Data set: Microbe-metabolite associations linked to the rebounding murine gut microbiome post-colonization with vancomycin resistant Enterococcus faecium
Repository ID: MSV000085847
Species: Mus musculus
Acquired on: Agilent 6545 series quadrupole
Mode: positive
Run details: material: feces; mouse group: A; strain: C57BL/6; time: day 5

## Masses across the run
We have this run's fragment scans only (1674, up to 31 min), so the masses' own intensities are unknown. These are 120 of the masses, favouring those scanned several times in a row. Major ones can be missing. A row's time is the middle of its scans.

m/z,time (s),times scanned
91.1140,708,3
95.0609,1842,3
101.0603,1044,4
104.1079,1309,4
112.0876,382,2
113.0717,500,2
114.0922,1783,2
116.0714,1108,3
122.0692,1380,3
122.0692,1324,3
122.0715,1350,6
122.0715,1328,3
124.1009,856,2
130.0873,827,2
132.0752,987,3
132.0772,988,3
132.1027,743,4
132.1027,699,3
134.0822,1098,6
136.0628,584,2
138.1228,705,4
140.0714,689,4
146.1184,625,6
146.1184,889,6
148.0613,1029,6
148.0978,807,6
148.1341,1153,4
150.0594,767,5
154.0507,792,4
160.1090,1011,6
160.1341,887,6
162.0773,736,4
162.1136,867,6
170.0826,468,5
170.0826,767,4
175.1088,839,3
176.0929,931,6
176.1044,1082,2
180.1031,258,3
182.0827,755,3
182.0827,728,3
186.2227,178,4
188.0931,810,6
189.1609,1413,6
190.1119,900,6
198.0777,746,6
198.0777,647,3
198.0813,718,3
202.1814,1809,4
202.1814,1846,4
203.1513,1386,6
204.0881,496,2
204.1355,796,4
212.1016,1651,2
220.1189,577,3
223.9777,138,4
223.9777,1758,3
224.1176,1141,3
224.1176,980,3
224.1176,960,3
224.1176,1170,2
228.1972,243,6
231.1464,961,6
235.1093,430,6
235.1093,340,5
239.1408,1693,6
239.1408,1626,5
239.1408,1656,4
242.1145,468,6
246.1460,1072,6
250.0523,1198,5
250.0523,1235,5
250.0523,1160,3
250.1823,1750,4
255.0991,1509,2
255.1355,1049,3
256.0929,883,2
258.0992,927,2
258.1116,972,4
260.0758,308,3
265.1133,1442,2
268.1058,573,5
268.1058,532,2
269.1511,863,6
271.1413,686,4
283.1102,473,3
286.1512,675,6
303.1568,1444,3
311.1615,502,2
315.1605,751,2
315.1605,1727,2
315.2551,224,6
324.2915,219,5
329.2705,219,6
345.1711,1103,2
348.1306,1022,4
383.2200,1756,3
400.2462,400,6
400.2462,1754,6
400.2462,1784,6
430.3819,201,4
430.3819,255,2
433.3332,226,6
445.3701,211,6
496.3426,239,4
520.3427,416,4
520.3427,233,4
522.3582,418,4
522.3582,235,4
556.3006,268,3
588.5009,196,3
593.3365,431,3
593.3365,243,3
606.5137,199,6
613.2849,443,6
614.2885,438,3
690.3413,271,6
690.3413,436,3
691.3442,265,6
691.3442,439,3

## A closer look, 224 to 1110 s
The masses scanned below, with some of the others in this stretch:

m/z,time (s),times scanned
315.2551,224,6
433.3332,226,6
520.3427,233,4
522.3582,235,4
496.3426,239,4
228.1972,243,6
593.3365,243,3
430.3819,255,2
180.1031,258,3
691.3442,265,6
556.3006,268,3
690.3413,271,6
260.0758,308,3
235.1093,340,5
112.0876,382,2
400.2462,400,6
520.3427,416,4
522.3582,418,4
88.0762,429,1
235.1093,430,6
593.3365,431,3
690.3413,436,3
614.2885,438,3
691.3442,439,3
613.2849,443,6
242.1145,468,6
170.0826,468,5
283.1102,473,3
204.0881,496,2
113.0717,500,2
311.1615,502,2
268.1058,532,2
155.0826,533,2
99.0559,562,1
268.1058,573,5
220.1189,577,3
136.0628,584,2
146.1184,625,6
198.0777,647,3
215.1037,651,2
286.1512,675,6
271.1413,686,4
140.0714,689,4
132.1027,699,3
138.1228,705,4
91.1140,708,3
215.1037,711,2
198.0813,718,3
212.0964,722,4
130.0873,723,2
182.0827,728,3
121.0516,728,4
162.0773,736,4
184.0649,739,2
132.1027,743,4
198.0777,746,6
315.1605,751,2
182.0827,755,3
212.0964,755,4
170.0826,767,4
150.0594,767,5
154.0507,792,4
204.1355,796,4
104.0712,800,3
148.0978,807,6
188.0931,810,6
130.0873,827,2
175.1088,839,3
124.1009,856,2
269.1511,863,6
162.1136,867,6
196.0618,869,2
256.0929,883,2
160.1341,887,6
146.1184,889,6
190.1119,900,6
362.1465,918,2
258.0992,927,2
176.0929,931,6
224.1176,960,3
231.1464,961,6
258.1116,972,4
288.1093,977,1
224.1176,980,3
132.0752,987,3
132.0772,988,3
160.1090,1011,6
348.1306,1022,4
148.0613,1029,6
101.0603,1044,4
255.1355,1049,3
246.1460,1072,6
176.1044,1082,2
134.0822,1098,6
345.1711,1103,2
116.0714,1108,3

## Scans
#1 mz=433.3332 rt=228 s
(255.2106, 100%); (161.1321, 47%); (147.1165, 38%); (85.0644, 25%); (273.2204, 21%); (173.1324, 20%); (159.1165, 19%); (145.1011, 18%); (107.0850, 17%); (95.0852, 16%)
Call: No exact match. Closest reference: Tigogenin, CC1CCC2(OC1)OC1CC3C4CCC5CC(O)CCC5(C)C4CCC3(C)C1C2C ([M+H]+ 417.3363), shifted by +15.9949 (+O). So [M+H]+ of C27H44O4. Most simply an extra oxygen (hydroxylated or oxidized form), position undetermined. The link is tentative.
Assigned peaks: 85.0644 = C5H9O+ | 95.0852 = C7H11+ | 107.0850 = C8H11+ | 145.1011 = C11H13+ | 147.1165 = C11H15+ | 159.1165 = C12H15+ | 161.1321 = C12H17+ | 173.1324 = C13H17+ | 255.2106 = C19H27+ | 273.2204 = C19H29O+

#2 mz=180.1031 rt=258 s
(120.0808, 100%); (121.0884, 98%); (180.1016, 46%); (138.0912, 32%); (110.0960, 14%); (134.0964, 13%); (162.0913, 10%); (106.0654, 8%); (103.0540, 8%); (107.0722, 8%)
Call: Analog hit: Methyl nicotinate | COC(=O)c1cccnc1 | [M+H]+ | delta +42.0470 | +C3H6. That gives C10H13NO2 ([M+H]+). The formula is firmer than the structure.
Assigned peaks: 103.0540 = C8H7+ | 110.0960 = C7H12N+ | 120.0808 = C8H10N+ | 121.0884 = C8H11N+• | 134.0964 = C9H12N+ | 138.0912 = C8H12NO+ | 180.1016 = C10H14NO2+ (precursor)

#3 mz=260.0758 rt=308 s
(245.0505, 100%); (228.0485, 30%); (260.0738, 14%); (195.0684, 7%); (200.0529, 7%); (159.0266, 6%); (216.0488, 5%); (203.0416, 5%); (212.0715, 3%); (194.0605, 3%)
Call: Likely formula C14H13NO2S ([M+H]+, ion C14H14NO2S+).
Possible structures for C14H13NO2S [M+H]+ (probability): 7% COC(=O)C1=CSC(C)c2c1[nH]c1ccccc21 | 6% 3,7-dimethoxy-10H-phenothiazine, COc1ccc2c(c1)Sc1cc(OC)ccc1N2 | 87% not listed
Assigned peaks: 159.0266 = C10H7S+ | 200.0529 = C12H10NS+ | 228.0485 = C13H10NOS+ | 245.0505 = C13H11NO2S+• | 260.0738 = C14H14NO2S+ (precursor)

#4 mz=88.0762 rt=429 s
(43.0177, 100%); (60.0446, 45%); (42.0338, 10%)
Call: Likely formula C4H9NO ([M+H]+, ion C4H10NO+).
Possible structures for C4H9NO [M+H]+ (probability): 43% N-ethylacetamide, CCNC(C)=O | 57% not listed
Assigned peaks: 42.0338 = C2H4N+ | 43.0177 = C2H3O+ | 60.0446 = C2H6NO+

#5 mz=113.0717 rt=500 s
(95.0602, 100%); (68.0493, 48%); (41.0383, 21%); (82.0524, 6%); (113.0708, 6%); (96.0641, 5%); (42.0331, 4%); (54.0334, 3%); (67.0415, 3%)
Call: Likely formula C5H8N2O ([M+H]+, ion C5H9N2O+). Likely class: Azoles.
Possible structures for C5H8N2O [M+H]+ (probability): 25% OCCc1c[nH]cn1 | 75% not listed
Assigned peaks: 41.0383 = C3H5+ | 68.0493 = C4H6N+ | 95.0602 = C5H7N2+ | 113.0708 = C5H9N2O+ (precursor)

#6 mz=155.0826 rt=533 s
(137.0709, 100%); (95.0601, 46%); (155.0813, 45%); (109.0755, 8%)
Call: Likely formula C7H10N2O2 ([M+H]+, ion C7H11N2O2+).
Assigned peaks: 95.0601 = C5H7N2+ | 109.0755 = C6H9N2+ | 137.0709 = C7H9N2O+ | 155.0813 = C7H11N2O2+ (precursor)

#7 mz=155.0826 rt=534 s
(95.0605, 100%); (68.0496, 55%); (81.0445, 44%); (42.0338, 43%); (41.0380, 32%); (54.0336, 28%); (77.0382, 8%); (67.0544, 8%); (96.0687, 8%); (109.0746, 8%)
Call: Likely formula C7H10N2O2 ([M+H]+, ion C7H11N2O2+). Likely class: Azoles.
Possible structures for C7H10N2O2 [M+H]+ (probability): 6% 3-(3-methylimidazol-4-yl)propanoic acid, Cn1cncc1CCC(=O)O | 4% 3-(1-methylimidazol-4-yl)propanoic acid, Cn1cnc(CCC(=O)O)c1 | 90% not listed
Assigned peaks: 41.0380 = C3H5+ | 42.0338 = C2H4N+ | 54.0336 = C3H4N+ | 67.0544 = C5H7+ | 68.0496 = C4H6N+ | 77.0382 = C6H5+ | 81.0445 = C4H5N2+ | 95.0605 = C5H7N2+

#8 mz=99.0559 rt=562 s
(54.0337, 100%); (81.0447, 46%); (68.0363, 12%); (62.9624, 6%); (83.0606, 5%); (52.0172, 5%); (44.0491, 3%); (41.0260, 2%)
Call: Likely formula C4H6N2O ([M+H]+, ion C4H7N2O+).
Possible structures for C4H6N2O [M+H]+ (probability): 46% 1H-imidazol-5-ylmethanol, OCc1cnc[nH]1 | 3% 2H-imidazol-2-ylmethanol, OCC1N=CC=N1 | 51% not listed
Assigned peaks: 52.0172 = C3H2N+ | 54.0337 = C3H4N+ | 81.0447 = C4H5N2+

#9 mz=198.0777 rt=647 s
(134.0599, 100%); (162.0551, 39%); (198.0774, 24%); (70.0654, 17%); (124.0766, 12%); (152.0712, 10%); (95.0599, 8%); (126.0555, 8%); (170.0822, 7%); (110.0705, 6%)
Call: Composition C9H12NO4+; not identified further.
Assigned peaks: 70.0654 = C4H8N+ | 126.0555 = C6H8NO2+ | 134.0599 = C8H8NO+ | 152.0712 = C8H10NO2+ | 162.0551 = C9H8NO2+ | 198.0774 = C9H12NO4+ (precursor)

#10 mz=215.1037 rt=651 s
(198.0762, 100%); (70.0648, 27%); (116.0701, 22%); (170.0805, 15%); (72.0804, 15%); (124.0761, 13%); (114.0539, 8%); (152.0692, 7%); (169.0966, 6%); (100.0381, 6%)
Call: Likely formula C9H14N2O4 ([M+H]+, ion C9H15N2O4+). Likely class: Carboxylic acids and derivatives.
Possible structures for C9H14N2O4 [M+H]+ (probability): 22% NC(=O)CCC(=O)N1CCCC1C(=O)O (in silico) | 78% not listed
Assigned peaks: 70.0648 = C4H8N+ | 72.0804 = C4H10N+ | 114.0539 = C5H8NO2+ | 116.0701 = C5H10NO2+ | 124.0761 = C7H10NO+ | 169.0966 = C8H13N2O2+ | 170.0805 = C8H12NO3+ | 198.0762 = C9H12NO4+

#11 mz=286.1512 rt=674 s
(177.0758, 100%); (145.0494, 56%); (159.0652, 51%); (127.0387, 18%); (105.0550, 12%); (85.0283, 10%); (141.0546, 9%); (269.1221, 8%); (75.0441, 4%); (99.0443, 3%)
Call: Likely formula C10H20O8 ([M+NH4]+, ion C10H24NO8+). Likely class: Glycerolipids.
Possible structures for C10H20O8 [M+NH4]+ (probability): 15% COC1C(CO)OC(OCC(O)CO)C(O)C1O | 6% COC1C(O)C(CO)OC(OCC(O)CO)C1O | 5% COCC1OC(OCC(O)CO)C(O)C(O)C1O (in silico) | 3% COC1C(OCC(O)CO)OC(CO)C(O)C1O | 71% not listed
Assigned peaks: 75.0441 = C3H7O2+ | 85.0283 = C4H5O2+ | 105.0550 = C4H9O3+ | 127.0387 = C6H7O3+ | 141.0546 = C7H9O3+ | 145.0494 = C6H9O4+ | 159.0652 = C7H11O4+ | 177.0758 = C7H13O5+ | 269.1221 = C10H21O8+

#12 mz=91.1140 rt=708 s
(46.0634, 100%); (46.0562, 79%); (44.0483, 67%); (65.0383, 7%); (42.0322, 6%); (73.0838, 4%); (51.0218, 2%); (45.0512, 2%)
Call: The ion at 46.0634 would be the monomer if this is a proton-bound dimer. Neutral losses: C2H7N to 46.0562.

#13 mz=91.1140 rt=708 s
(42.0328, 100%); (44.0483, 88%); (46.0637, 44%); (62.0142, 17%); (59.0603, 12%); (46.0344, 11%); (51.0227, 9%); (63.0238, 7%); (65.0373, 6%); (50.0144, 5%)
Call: Unknown.

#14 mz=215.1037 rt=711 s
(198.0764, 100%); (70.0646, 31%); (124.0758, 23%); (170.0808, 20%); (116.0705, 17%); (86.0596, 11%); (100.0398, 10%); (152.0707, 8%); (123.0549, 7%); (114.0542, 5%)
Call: Likely formula C9H14N2O4 ([M+H]+, ion C9H15N2O4+). Likely class: Carboxylic acids and derivatives.
Possible structures for C9H14N2O4 [M+H]+ (probability): 22% NC(=O)CCC(=O)N1CCCC1C(=O)O (in silico) | 78% not listed
Assigned peaks: 70.0646 = C4H8N+ | 86.0596 = C4H8NO+ | 100.0398 = C4H6NO2+ | 114.0542 = C5H8NO2+ | 116.0705 = C5H10NO2+ | 123.0549 = C6H7N2O+ | 124.0758 = C7H10NO+ | 152.0707 = C8H10NO2+ | 170.0808 = C8H12NO3+ | 198.0764 = C9H12NO4+

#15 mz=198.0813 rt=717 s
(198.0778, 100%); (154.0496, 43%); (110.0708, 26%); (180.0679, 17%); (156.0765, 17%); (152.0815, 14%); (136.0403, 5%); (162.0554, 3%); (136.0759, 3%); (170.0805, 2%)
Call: By mass alone: 136.0759 C8H10NO+, 110.0708 C5H8N3+. Often a marker: 110.0708 (histidine immonium); isomers are possible.

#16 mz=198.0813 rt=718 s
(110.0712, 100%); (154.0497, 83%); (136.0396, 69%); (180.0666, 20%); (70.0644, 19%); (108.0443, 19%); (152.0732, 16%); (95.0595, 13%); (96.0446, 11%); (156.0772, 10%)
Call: By mass alone: 110.0712 C5H8N3+. Often a marker: 110.0712 (histidine immonium); isomers are possible.

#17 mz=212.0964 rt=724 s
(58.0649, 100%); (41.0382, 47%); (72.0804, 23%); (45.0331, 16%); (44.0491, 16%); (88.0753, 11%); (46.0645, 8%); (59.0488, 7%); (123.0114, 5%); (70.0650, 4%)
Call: Likely C[N+](C)(CCO)CCCS(=O)(=O)[O-] (C7H18NO4S, [M]+). Likely class: Organic sulfonic acids and derivatives.
Possible structures for C7H17NO4S [M]+ (probability): 81% C[N+](C)(CCO)CCCS(=O)(=O)[O-] | 19% not listed
Assigned peaks: 41.0382 = C3H5+ | 44.0491 = C2H6N+ | 45.0331 = C2H5O+ | 46.0645 = C2H8N+ | 58.0649 = C3H8N+ dimethyliminium | 59.0488 = C3H7O+ | 72.0804 = C4H10N+ | 88.0753 = C4H10NO+ | 123.0114 = C3H7O3S+

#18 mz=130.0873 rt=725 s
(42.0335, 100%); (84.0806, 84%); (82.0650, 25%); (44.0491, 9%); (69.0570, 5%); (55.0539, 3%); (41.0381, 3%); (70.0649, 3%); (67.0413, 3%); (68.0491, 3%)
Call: [M+H]+ of C6H11NO2; best candidate, uncertain: N-Methyl-L-proline, CN1CCCC1C(=O)O.
Possible structures for C6H11NO2 [M+H]+ (probability): 54% N-Methyl-L-proline, CN1CCCC1C(=O)O | 46% not listed
Assigned peaks: 42.0335 = C2H4N+ | 44.0491 = C2H6N+ | 82.0650 = C5H8N+ | 84.0806 = C5H10N+

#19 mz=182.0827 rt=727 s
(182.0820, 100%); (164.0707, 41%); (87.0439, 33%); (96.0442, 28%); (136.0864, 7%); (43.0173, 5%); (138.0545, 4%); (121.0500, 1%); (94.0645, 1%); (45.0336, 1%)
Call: Likely formula C9H11NO3 ([M+H]+, ion C9H12NO3+).
Assigned peaks: 43.0173 = C2H3O+ | 87.0439 = C4H7O2+ | 96.0442 = C5H6NO+ | 138.0545 = C7H8NO2+ | 164.0707 = C9H10NO2+ | 182.0820 = C9H12NO3+ (precursor)

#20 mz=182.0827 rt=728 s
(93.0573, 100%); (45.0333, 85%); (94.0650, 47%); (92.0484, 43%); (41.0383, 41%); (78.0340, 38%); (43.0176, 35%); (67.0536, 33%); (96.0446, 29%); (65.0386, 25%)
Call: Likely formula C9H11NO3 ([M+H]+, ion C9H12NO3+).
Assigned peaks: 41.0383 = C3H5+ | 43.0176 = C2H3O+ | 45.0333 = C2H5O+ | 65.0386 = C5H5+ | 67.0536 = C5H7+ | 78.0340 = C5H4N+ | 93.0573 = C6H7N+• | 94.0650 = C6H8N+ | 96.0446 = C5H6NO+

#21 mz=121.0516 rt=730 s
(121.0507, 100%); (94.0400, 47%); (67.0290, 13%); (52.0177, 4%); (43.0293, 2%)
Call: Likely Purine, c1ncc2nc[nH]c2n1 (C5H4N4, [M+H]+).
Possible structures for C5H4N4 [M+H]+ (probability): 86% Purine, c1ncc2nc[nH]c2n1 | 14% not listed
Assigned peaks: 52.0177 = C3H2N+ | 67.0290 = C3H3N2+ | 94.0400 = C4H4N3+ | 121.0507 = C5H5N4+ (precursor)

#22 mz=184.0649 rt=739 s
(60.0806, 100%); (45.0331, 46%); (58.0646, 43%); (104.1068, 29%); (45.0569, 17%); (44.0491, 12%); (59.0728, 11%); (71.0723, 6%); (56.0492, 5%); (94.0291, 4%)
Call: Likely choline sulfate, C[N+](C)(C)CCOS(=O)(=O)[O-] (C5H14NO4S, [M]+). Likely class: Organic sulfuric acids and derivatives.
Possible structures for C5H13NO4S [M]+ (probability): 83% choline sulfate, C[N+](C)(C)CCOS(=O)(=O)[O-] | 17% not listed
Assigned peaks: 44.0491 = C2H6N+ | 45.0331 = C2H5O+ | 56.0492 = C3H6N+ | 58.0646 = C3H8N+ dimethyliminium | 60.0806 = C3H10N+ protonated trimethylamine | 104.1068 = C5H14NO+ choline

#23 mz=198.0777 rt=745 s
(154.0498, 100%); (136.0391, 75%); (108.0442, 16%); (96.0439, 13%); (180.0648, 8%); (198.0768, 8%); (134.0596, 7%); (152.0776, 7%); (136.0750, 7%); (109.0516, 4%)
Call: Ion formula probably C9H12NO4+.
Assigned peaks: 96.0439 = C5H6NO+ | 108.0442 = C6H6NO+ | 134.0596 = C8H8NO+ | 136.0391 = C7H6NO2+ | 136.0750 = C8H10NO+ | 154.0498 = C7H8NO3+ | 180.0648 = C9H10NO3+ | 198.0768 = C9H12NO4+ (precursor)

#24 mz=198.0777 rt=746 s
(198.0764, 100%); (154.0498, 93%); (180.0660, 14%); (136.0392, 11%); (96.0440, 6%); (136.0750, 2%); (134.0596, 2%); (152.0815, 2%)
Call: Ion formula probably C9H12NO4+.
Assigned peaks: 96.0440 = C5H6NO+ | 136.0392 = C7H6NO2+ | 154.0498 = C7H8NO3+ | 180.0660 = C9H10NO3+ | 198.0764 = C9H12NO4+ (precursor)

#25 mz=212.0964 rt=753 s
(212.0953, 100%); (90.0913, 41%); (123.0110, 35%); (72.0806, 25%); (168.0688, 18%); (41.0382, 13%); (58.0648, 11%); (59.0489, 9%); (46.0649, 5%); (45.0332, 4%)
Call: Composition C7H18NO4S+; not identified further. Likely class: Organic sulfonic acids and derivatives.
Assigned peaks: 41.0382 = C3H5+ | 45.0332 = C2H5O+ | 46.0649 = C2H8N+ | 58.0648 = C3H8N+ | 59.0489 = C3H7O+ | 72.0806 = C4H10N+ | 90.0913 = C4H12NO+ | 123.0110 = C3H7O3S+ | 168.0688 = C5H14NO3S+ | 212.0953 = C7H18NO4S+ (precursor)

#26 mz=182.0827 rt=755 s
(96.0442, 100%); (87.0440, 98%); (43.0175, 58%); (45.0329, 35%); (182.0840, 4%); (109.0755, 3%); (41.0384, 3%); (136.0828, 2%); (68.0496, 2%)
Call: Likely formula C9H12NO3 ([M]+, ion C9H12NO3+).
Possible structures for C9H12NO3 [M]+ (probability): 20% O=C(O)CCC[n+]1cccc(O)c1 (in silico) | 80% not listed
Assigned peaks: 43.0175 = C2H3O+ | 45.0329 = C2H5O+ | 87.0440 = C4H7O2+ | 96.0442 = C5H6NO+

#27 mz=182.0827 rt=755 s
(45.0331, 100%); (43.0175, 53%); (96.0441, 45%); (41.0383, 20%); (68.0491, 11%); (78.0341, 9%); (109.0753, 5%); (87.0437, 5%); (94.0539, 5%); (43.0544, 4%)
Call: Ion formula probably C9H12NO3+.
Possible structures for C9H12NO3 [M]+ (probability): 18% O=C(O)CCC[n+]1cccc(O)c1 (in silico) | 82% not listed
Assigned peaks: 41.0383 = C3H5+ | 43.0175 = C2H3O+ | 45.0331 = C2H5O+ | 68.0491 = C4H6N+ | 78.0341 = C5H4N+ | 87.0437 = C4H7O2+ | 96.0441 = C5H6NO+

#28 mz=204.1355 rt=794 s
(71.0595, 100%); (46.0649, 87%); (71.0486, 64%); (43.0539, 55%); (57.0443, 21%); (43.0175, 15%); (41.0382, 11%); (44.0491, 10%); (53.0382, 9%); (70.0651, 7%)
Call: Likely formula C8H17N3O3 ([M+H]+, ion C8H18N3O3+). Likely class: Carboxylic acids and derivatives.
Assigned peaks: 41.0382 = C3H5+ | 43.0175 = C2H3O+ | 43.0539 = C3H7+ | 44.0491 = C2H6N+ | 46.0649 = C2H8N+ | 53.0382 = C4H5+ | 57.0443 = C2H5N2+ | 70.0651 = C4H8N+ | 71.0486 = C4H7O+ | 71.0595 = C3H7N2+

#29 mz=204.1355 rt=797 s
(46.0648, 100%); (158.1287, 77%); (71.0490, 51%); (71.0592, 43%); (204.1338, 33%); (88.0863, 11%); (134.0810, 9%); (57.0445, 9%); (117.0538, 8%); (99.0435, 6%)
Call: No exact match. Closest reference: N,N-dimethylarginine, CN(C)C(=N)NCCCC(N)C(=O)O ([M+H]+ 203.1503), shifted by +0.9840 (+O -HN). So [M+H]+ of C8H17N3O3. The link is tentative.
Assigned peaks: 46.0648 = C2H8N+ | 71.0490 = C4H7O+ | 88.0863 = C3H10N3+ | 117.0538 = C5H9O3+ | 134.0810 = C5H12NO3+ | 158.1287 = C7H16N3O+ | 204.1338 = C8H18N3O3+ (precursor)

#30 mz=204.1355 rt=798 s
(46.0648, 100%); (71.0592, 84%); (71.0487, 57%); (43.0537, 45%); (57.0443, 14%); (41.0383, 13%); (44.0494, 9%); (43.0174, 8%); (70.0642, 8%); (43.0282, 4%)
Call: Likely formula C8H17N3O3 ([M+H]+, ion C8H18N3O3+). Likely class: Carboxylic acids and derivatives.
Assigned peaks: 41.0383 = C3H5+ | 43.0174 = C2H3O+ | 43.0537 = C3H7+ | 44.0494 = C2H6N+ | 46.0648 = C2H8N+ | 57.0443 = C2H5N2+ | 70.0642 = C4H8N+ | 71.0487 = C4H7O+

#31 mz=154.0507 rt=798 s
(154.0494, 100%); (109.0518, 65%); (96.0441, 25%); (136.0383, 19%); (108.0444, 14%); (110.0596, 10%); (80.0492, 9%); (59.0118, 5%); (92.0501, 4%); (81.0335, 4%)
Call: Composition C7H8NO3+; not identified further.
Possible structures (probability): 7% 2-(3-hydroxypyridin-1-ium-1-yl)acetic acid, O=C(O)C[n+]1cccc(O)c1 as [M]+ | 3% 2-(4-oxo-1-pyridinyl)acetic acid, O=C(O)Cn1ccc(=O)cc1 as [M+H]+ | 90% not listed
Assigned peaks: 59.0118 = C2H3O2+ | 80.0492 = C5H6N+ | 81.0335 = C5H5O+ | 92.0501 = C6H6N+ | 96.0441 = C5H6NO+ | 108.0444 = C6H6NO+ | 109.0518 = C6H7NO+• | 110.0596 = C6H8NO+ | 136.0383 = C7H6NO2+ | 154.0494 = C7H8NO3+ (precursor)

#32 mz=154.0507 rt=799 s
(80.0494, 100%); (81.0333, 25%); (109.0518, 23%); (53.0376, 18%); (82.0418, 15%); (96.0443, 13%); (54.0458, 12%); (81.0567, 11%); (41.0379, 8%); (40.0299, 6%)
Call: Composition C7H8NO3+; not identified further.
Possible structures (probability): 22% 2-(4-oxo-1-pyridinyl)acetic acid, O=C(O)Cn1ccc(=O)cc1 as [M+H]+ | 6% 2-(3-hydroxypyridin-1-ium-1-yl)acetic acid, O=C(O)C[n+]1cccc(O)c1 as [M+H]+ | 72% not listed
Assigned peaks: 41.0379 = C3H5+ | 53.0376 = C4H5+ | 80.0494 = C5H6N+ | 81.0333 = C5H5O+ | 96.0443 = C5H6NO+ | 109.0518 = C6H7NO+•

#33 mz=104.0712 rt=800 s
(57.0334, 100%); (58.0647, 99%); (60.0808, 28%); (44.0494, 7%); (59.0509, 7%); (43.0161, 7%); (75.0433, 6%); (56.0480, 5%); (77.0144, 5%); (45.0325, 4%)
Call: [M+H]+ of C4H9NO2. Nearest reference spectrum 3-aminoisobutanoic acid, CC(CN)C(=O)O; the fit is partial, so an isomer is as likely.
Assigned peaks: 45.0325 = C2H5O+ | 57.0334 = C3H5O+ | 58.0647 = C3H8N+

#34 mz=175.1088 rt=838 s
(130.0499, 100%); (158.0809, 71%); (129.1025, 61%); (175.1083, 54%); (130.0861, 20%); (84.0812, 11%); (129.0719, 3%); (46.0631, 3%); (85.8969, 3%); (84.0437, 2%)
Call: Likely formula C7H14N2O3 ([M+H]+, ion C7H15N2O3+). Likely class: Carboxylic acids and derivatives.
Possible structures for C7H14N2O3 [M+H]+ (probability): 7% 5-amino-2-(dimethylamino)-5-oxopentanoic acid, CN(C)C(CCC(N)=O)C(=O)O | 4% Glutamine, N-ethyl-, CCNC(CCC(N)=O)C(=O)O | 3% Theanine, CCNC(=O)CCC(N)C(=O)O | 86% not listed
Assigned peaks: 84.0812 = C5H10N+ | 129.1025 = C6H13N2O+ | 130.0499 = C5H8NO3+ | 130.0861 = C6H12NO2+ | 158.0809 = C7H12NO3+ | 175.1083 = C7H15N2O3+ (precursor)

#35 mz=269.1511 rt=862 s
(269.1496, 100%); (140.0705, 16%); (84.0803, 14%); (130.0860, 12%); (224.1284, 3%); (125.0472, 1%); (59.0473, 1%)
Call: Likely formula C13H20N2O4 ([M+H]+, ion C13H21N2O4+). Likely class: Carboxylic acids and derivatives.
Assigned peaks: 84.0803 = C5H10N+ | 130.0860 = C6H12NO2+ | 140.0705 = C7H10NO2+ | 224.1284 = C12H18NO3+ | 269.1496 = C13H21N2O4+ (precursor)

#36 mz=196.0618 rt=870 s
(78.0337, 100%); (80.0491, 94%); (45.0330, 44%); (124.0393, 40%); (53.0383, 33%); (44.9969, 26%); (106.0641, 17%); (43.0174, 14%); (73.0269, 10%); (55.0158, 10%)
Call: Likely formula C9H10NO4 ([M]+, ion C9H10NO4+).
Possible structures for C9H10NO4 [M]+ (probability): 16% O=C(O)CC[n+]1cccc(C(=O)O)c1 (in silico) | 7% O=C(O)CC[n+]1ccc(C(=O)O)cc1 (in silico) | 77% not listed
Assigned peaks: 43.0174 = C2H3O+ | 44.9969 = CHO2+ | 45.0330 = C2H5O+ | 53.0383 = C4H5+ | 78.0337 = C5H4N+ | 80.0491 = C5H6N+ | 106.0641 = C7H8N+ | 124.0393 = C6H6NO2+

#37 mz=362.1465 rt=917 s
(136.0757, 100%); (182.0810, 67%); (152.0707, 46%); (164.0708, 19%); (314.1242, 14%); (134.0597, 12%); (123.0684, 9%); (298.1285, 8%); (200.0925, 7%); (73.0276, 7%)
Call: Likely formula C15H23NO9 ([M+H]+, ion C15H24NO9+).
Assigned peaks: 73.0276 = C3H5O2+ | 134.0597 = C8H8NO+ | 136.0757 = C8H10NO+ | 152.0707 = C8H10NO2+ | 164.0708 = C9H10NO2+ | 182.0810 = C9H12NO3+ | 200.0925 = C9H14NO4+ | 298.1285 = C14H20NO6+

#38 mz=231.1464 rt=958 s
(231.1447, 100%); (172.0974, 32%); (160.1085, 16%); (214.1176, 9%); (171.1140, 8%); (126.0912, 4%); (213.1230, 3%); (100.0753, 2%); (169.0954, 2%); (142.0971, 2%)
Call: Likely formula C9H18N4O3 ([M+H]+, ion C9H19N4O3+). Likely class: Carboxylic acids and derivatives.
Possible structures for C9H18N4O3 [M+H]+ (probability): 20% CC(NC(=O)CCCCN=C(N)N)C(=O)O (in silico) | 80% not listed
Assigned peaks: 100.0753 = C5H10NO+ | 126.0912 = C7H12NO+ | 142.0971 = C6H12N3O+ | 160.1085 = C6H14N3O2+ | 172.0974 = C8H14NO3+ | 214.1176 = C9H16N3O3+ | 231.1447 = C9H19N4O3+ (precursor)

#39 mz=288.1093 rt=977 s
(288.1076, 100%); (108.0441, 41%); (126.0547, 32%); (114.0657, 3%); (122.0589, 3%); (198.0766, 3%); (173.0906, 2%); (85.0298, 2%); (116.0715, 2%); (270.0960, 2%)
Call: Likely formula C12H17NO7 ([M+H]+, ion C12H18NO7+).
Assigned peaks: 108.0441 = C6H6NO+ | 126.0547 = C6H8NO2+ | 198.0766 = C9H12NO4+ | 270.0960 = C12H16NO6+ | 288.1076 = C12H18NO7+ (precursor)

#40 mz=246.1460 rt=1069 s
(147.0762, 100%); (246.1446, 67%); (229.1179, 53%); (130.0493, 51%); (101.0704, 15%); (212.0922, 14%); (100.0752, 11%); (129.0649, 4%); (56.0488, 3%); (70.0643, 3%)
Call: Likely formula C10H19N3O4 ([M+H]+, ion C10H20N3O4+). Likely class: Carboxylic acids and derivatives.
Possible structures for C10H19N3O4 [M+H]+ (probability): 17% 5-amino-2-(5-aminopentanoylamino)-5-oxopentanoic acid, NCCCCC(=O)NC(CCC(N)=O)C(=O)O (in silico) | 5% 5-amino-2-(4-aminopentanoylamino)-5-oxopentanoic acid, CC(N)CCC(=O)NC(CCC(N)=O)C(=O)O (in silico) | 78% not listed
Assigned peaks: 100.0752 = C5H10NO+ | 101.0704 = C4H9N2O+ | 130.0493 = C5H8NO3+ | 147.0762 = C5H11N2O3+ | 229.1179 = C10H17N2O4+ | 246.1446 = C10H20N3O4+ (precursor)

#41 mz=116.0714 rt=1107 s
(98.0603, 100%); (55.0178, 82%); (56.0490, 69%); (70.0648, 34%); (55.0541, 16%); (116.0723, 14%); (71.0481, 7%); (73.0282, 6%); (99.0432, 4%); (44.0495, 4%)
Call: Likely formula C5H9NO2 ([M+H]+, ion C5H10NO2+).
Possible structures for C5H9NO2 [M+H]+ (probability): 7% 5-(hydroxymethyl)pyrrolidin-2-one, O=C1CCC(CO)N1 | 4% 5-iminopentanoic acid, N=CCCCC(=O)O | 89% not listed
Assigned peaks: 44.0495 = C2H6N+ | 55.0178 = C3H3O+ | 55.0541 = C4H7+ | 56.0490 = C3H6N+ | 70.0648 = C4H8N+ | 73.0282 = C3H5O2+ | 98.0603 = C5H8NO+ | 99.0432 = C5H7O2+

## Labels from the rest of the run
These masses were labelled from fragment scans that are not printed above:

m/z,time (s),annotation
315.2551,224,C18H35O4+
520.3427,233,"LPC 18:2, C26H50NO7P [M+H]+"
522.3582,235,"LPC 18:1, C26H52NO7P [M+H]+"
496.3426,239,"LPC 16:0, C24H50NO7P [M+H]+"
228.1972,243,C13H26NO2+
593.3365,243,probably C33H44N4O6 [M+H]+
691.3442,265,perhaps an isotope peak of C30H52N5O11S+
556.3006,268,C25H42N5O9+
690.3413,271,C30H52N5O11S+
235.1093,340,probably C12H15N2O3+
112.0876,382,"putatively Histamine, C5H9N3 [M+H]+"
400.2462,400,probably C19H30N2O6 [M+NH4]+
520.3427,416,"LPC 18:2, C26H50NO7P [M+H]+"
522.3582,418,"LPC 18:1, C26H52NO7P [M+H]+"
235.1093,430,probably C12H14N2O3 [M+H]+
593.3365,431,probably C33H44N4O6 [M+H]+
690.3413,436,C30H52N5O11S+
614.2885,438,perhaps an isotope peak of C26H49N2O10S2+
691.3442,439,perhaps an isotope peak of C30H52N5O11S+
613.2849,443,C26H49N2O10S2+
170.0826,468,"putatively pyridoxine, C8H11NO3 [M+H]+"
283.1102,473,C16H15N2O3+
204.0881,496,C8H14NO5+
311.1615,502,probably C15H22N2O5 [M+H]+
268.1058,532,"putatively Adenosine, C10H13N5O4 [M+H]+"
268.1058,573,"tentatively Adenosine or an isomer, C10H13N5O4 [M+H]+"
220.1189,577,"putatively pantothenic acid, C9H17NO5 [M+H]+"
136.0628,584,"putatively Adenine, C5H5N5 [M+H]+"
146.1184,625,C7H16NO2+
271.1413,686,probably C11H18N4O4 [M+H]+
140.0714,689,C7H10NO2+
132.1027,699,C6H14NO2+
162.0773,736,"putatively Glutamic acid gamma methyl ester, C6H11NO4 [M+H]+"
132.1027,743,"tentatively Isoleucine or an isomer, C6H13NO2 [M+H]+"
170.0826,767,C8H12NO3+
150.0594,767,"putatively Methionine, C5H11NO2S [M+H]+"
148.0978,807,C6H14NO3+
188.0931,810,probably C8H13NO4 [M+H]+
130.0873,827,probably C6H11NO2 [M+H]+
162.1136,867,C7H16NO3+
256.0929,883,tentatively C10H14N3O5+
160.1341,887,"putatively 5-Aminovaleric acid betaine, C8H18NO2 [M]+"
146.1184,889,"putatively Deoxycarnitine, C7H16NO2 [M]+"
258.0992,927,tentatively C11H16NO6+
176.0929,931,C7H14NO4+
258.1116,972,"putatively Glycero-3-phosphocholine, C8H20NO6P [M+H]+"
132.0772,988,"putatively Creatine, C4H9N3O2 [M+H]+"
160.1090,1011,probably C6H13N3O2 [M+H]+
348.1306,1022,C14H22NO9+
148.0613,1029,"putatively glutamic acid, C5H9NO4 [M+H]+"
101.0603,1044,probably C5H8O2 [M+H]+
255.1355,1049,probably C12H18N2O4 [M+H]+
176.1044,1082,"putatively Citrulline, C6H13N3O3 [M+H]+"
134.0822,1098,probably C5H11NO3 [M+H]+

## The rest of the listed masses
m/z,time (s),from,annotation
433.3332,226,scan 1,probably C27H44O4 [M+H]+
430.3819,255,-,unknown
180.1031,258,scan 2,probably C10H13NO2 [M+H]+
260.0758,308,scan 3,probably C14H13NO2S [M+H]+
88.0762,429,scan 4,probably C4H9NO [M+H]+
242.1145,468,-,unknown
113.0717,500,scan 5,probably C5H8N2O [M+H]+
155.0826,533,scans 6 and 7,probably C7H10N2O2 [M+H]+
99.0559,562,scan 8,probably C4H6N2O [M+H]+
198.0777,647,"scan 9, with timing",probably [M+H-NH3]+ of the molecule that gives 215.1037 (C9H14N2O4)
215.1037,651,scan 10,probably C9H14N2O4 [M+H]+
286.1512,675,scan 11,probably C10H20O8 [M+NH4]+
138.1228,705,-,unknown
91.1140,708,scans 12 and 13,unknown
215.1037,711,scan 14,probably C9H14N2O4 [M+H]+
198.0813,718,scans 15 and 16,unknown
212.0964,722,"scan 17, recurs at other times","likely C[N+](C)(CCO)CCCS(=O)(=O)[O-], C7H18NO4S [M]+, usually a lab contaminant (perhaps background, or a peak's tail)"
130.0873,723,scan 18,"tentatively N-Methyl-L-proline, C6H11NO2 [M+H]+"
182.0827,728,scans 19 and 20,probably C9H11NO3 [M+H]+
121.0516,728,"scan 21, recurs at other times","likely Purine, C5H4N4 [M+H]+ (perhaps background, or a peak's tail)"
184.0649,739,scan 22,"likely choline sulfate, C5H14NO4S [M]+"
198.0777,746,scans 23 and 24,tentatively C9H12NO4+
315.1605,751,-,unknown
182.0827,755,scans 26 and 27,probably C9H12NO3 [M]+
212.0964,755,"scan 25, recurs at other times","C7H18NO4S+ (perhaps background, or a peak's tail)"
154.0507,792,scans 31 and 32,C7H8NO3+
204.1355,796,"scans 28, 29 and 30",probably C8H17N3O3 [M+H]+
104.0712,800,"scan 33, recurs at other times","tentatively 3-aminoisobutanoic acid or an isomer, C4H9NO2 [M+H]+ (perhaps background, or a peak's tail)"
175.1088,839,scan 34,probably C7H14N2O3 [M+H]+
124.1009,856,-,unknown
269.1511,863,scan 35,probably C13H20N2O4 [M+H]+
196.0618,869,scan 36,probably C9H10NO4 [M]+
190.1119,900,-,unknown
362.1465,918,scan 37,probably C15H23NO9 [M+H]+
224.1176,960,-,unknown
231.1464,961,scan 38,probably C9H18N4O3 [M+H]+
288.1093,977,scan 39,probably C12H17NO7 [M+H]+
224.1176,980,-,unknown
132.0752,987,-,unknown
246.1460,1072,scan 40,probably C10H19N3O4 [M+H]+
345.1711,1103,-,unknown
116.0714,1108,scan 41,probably C5H9NO2 [M+H]+

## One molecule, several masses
- At 651 s, 2 masses probably come from one molecule, C9H14N2O4: 215.1037 [M+H]+ and 198.0777 [M+H-NH3]+.